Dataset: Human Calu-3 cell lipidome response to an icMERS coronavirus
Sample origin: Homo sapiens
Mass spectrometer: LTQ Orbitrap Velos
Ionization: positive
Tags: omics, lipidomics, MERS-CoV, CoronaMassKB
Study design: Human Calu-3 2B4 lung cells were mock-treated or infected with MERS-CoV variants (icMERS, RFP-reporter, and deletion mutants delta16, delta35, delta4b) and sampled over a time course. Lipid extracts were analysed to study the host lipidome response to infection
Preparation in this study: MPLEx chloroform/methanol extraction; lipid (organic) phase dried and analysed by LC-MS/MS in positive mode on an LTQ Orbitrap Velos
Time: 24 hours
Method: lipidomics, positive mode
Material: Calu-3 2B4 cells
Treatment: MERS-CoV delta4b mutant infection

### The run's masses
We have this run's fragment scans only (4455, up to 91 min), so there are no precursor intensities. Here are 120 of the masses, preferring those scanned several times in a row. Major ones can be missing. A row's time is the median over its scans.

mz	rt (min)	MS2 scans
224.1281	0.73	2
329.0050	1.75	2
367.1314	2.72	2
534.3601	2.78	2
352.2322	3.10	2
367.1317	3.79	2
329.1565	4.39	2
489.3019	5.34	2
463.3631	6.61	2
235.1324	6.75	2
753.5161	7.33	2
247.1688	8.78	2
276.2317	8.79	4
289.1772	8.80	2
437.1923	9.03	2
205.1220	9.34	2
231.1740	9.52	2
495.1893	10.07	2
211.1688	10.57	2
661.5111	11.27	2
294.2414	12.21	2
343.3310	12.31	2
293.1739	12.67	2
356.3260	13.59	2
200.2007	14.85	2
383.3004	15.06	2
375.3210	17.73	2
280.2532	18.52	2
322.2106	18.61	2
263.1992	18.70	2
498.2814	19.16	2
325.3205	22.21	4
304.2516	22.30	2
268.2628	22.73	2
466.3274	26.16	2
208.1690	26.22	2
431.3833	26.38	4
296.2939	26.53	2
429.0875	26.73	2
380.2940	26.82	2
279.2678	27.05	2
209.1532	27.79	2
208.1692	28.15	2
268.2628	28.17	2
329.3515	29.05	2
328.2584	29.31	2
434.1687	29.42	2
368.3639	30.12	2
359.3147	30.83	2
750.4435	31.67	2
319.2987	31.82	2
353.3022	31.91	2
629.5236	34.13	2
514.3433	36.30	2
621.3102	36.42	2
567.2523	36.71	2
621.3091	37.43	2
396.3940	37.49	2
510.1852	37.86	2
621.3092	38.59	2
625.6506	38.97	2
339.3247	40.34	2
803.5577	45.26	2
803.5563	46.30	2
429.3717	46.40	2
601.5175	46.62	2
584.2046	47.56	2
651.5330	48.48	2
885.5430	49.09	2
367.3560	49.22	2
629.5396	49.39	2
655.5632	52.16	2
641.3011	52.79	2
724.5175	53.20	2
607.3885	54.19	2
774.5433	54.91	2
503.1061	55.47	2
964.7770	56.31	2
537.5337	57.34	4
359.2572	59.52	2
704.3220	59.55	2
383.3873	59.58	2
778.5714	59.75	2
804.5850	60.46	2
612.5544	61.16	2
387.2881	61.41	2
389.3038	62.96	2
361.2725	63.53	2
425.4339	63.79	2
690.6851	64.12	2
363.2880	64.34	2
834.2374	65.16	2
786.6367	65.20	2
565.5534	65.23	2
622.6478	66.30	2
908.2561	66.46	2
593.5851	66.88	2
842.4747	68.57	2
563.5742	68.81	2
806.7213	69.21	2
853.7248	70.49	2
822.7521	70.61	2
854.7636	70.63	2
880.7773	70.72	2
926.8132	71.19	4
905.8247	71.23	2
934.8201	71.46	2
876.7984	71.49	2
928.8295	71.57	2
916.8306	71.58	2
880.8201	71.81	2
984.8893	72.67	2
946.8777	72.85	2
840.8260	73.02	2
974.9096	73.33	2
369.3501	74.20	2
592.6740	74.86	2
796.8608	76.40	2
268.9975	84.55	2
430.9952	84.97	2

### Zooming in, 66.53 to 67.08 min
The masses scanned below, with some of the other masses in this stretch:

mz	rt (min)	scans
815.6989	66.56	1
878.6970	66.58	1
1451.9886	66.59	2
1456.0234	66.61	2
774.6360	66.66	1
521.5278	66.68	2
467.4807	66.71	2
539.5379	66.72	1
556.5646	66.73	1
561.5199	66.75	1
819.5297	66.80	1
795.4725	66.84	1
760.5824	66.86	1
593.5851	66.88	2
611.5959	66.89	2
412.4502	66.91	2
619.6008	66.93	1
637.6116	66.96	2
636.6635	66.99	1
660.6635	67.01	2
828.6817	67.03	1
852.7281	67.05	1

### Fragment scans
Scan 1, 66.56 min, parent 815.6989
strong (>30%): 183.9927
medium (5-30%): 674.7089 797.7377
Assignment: Best ion formula, uncertain: C47H96N2O6P+.

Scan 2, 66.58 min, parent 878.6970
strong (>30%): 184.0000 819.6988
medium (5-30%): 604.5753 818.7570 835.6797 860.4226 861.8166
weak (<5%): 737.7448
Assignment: A weak lead: PC 44:3, C52H98NO8P, [M+H-H2O]+.
Peak assignments: m/z 184.0000 C3H7NO6P+; m/z 819.6988 C51H96O5P+ (loss of CHNO2)

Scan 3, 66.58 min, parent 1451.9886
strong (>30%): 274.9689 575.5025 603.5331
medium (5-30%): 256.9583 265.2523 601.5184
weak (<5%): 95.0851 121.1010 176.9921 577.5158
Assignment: Ion C79H146NaO17P2+, likely [M+Na]+ of C79H146O17P2; structure open. Likely class: Glycerophospholipids.
Peak assignments: m/z 95.0851 C7H11+; m/z 121.1010 C9H13+; m/z 176.9921 C3H7NaO5P+; m/z 256.9583 C3H8NaO8P2+; m/z 265.2523 C18H33O+; m/z 274.9689 C3H10NaO9P2+

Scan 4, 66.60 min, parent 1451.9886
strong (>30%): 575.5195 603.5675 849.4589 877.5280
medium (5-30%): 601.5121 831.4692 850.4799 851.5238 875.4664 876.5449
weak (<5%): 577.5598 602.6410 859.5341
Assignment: Best ion formula, uncertain: C79H146NaO17P2+. A better scan would help confirm this. Some main peaks are unassigned, so the spectrum may be mixed.

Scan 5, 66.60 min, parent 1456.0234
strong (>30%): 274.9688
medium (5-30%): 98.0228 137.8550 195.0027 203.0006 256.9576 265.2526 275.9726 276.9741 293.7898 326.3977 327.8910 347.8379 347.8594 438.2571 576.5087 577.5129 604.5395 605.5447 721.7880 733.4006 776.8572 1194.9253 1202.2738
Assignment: Best ion formula, uncertain: C81H149O17P2+. Another ion of the same compound would help confirm this.

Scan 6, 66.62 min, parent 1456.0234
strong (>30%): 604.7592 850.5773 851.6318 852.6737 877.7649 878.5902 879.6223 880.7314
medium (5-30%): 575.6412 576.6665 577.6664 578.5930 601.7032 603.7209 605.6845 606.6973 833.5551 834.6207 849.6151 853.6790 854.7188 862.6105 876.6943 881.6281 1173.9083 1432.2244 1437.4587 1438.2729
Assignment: Best ion formula, uncertain: C81H149O17P2+. Another ion of the same compound would help confirm this. Some main peaks are unassigned, so the spectrum may be mixed.

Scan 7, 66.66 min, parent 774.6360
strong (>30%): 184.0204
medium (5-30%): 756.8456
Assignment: Best ion formula, uncertain: C44H89NO7P+. A better scan would help confirm this. Some main peaks are unassigned, so the spectrum may be mixed.

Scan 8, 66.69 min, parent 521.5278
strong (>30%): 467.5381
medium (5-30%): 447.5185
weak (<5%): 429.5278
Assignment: Reads as inorganic or metal-containing ion. A better scan would help confirm this.

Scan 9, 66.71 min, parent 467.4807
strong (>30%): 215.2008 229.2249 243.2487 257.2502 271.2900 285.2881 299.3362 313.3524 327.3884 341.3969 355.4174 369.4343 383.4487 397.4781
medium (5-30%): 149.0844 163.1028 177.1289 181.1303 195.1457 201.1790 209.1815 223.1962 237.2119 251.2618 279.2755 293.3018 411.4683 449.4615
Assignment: Best ion formula, uncertain: C31H63O2+. A better scan would help confirm this. Some main peaks are unassigned, so the spectrum may be mixed.

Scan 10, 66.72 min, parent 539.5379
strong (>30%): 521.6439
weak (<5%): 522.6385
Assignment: Ion formula C35H71O3+; adduct and structure open. A better scan would help confirm this. Some main peaks are unassigned, so the spectrum may be mixed.

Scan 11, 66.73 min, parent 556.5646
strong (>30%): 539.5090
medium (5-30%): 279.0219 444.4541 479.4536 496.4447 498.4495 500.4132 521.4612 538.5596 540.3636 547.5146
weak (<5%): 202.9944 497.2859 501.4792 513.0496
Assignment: Best ion formula, uncertain: C35H74NO3+. A better scan would help confirm this.

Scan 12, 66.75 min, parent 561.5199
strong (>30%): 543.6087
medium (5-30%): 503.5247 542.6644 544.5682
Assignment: Reads as inorganic or metal-containing ion.

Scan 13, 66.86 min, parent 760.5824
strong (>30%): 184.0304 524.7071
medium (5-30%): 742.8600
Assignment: A weak lead: PC 34:1, C42H82NO8P, [M+H]+.

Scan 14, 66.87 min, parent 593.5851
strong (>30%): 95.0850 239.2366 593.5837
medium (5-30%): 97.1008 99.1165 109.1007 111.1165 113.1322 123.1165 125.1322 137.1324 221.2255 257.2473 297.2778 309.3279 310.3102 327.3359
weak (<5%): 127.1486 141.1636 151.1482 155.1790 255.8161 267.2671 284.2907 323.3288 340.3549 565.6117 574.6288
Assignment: Best ion formula, uncertain: C39H77O3+. A better scan would help confirm this.
Peak assignments: m/z 95.0850 C7H11+; m/z 97.1008 C7H13+; m/z 99.1165 C7H15+; m/z 109.1007 C8H13+; m/z 111.1165 C8H15+; m/z 113.1322 C8H17+; m/z 123.1165 C9H15+; m/z 125.1322 C9H17+; m/z 127.1486 C9H19+; m/z 137.1324 C10H17+; m/z 141.1636 C10H21+; m/z 151.1482 C11H19+; m/z 155.1790 C11H23+; m/z 221.2255 C16H29+; m/z 239.2366 C16H31O+; m/z 257.2473 C16H33O2+; m/z 267.2671 C18H35O+; m/z 297.2778 C19H37O2+; m/z 593.5837 C39H77O3+ (precursor)

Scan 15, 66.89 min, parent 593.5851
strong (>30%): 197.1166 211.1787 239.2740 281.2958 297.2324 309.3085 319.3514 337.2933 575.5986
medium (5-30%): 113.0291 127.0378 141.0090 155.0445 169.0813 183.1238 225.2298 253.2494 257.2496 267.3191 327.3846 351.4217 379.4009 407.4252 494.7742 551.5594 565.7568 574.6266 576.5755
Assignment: Best ion formula, uncertain: C39H77O3+. A better scan would help confirm this.

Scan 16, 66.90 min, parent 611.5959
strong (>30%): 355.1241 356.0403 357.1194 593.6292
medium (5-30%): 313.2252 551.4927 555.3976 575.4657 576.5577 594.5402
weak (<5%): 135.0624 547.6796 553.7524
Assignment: Best ion formula, uncertain: C39H79O4+. A better scan would help confirm this.

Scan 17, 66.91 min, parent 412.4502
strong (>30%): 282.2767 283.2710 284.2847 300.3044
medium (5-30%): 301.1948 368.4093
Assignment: Ion formula C27H58NO+; adduct and structure open. A better scan would help confirm this. Some main peaks are unassigned, so the spectrum may be mixed.

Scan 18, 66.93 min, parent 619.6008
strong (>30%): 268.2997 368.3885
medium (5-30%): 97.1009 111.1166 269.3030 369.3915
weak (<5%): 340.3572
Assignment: Fragments with one fitting formula: 111.1166 C8H15+, 97.1009 C7H13+. No confident formula. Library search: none.

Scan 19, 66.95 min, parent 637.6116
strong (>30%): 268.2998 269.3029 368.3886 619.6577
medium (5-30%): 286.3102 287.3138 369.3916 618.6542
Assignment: Reads as inorganic or metal-containing ion. A better scan would help confirm this.

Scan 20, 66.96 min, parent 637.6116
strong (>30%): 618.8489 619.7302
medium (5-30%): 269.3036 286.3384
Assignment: Reads as inorganic or metal-containing ion.

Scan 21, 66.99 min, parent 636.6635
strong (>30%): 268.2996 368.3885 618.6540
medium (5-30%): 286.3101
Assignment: Tentatively N-[(2S,3R)-3-hydroxyoctadecan-2-yl]tetracosanamide, CCCCCCCCCCCCCCCCCCCCCCCC(=O)NC(C)C(O)CCCCCCCCCCCCCCC or a related isomer (C42H85NO2, [M+H]+).
Peak assignments: m/z 268.2996 C18H38N+; m/z 286.3101 C18H40NO+; m/z 368.3885 C24H50NO+; m/z 618.6540 C42H84NO+ (loss of H2O)

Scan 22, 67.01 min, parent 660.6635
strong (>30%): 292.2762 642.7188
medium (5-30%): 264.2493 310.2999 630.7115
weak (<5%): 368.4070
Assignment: Ion formula C44H86NO2+; adduct and structure open. A better scan would help confirm this.

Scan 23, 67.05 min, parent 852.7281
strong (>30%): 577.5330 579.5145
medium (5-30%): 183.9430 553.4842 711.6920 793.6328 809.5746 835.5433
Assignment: Best ion formula, uncertain: C51H98NO8+. A better scan would help confirm this.

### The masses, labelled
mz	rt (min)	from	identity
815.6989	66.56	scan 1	tentatively C47H96N2O6P+
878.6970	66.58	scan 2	tentatively PC 44:3, C52H98NO8P [M+H-H2O]+
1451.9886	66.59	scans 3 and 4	probably C79H146O17P2 [M+Na]+
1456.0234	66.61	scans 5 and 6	tentatively C81H149O17P2+
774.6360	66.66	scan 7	tentatively C44H89NO7P+ (the spectrum may be mixed)
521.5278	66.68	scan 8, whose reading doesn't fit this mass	not assigned
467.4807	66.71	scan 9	tentatively C31H63O2+ (the spectrum may be mixed)
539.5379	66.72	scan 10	probably C35H71O3+ (the spectrum may be mixed)
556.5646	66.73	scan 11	tentatively C35H74NO3+
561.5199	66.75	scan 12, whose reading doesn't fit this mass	not assigned
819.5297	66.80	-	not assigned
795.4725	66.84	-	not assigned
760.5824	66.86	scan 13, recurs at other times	tentatively PC 34:1, C42H82NO8P [M+H]+ (perhaps background, or a peak's tail)
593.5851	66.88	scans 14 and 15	tentatively C39H77O3+
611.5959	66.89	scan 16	tentatively C39H79O4+
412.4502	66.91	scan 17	probably C27H58NO+ (the spectrum may be mixed)
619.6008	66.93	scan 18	not assigned
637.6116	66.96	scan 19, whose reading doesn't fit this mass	not assigned
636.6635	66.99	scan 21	tentatively N-[(2S,3R)-3-hydroxyoctadecan-2-yl]tetracosanamide or an isomer, C42H85NO2 [M+H]+
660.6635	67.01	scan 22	probably C44H86NO2+
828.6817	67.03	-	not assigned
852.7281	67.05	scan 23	tentatively C51H98NO8+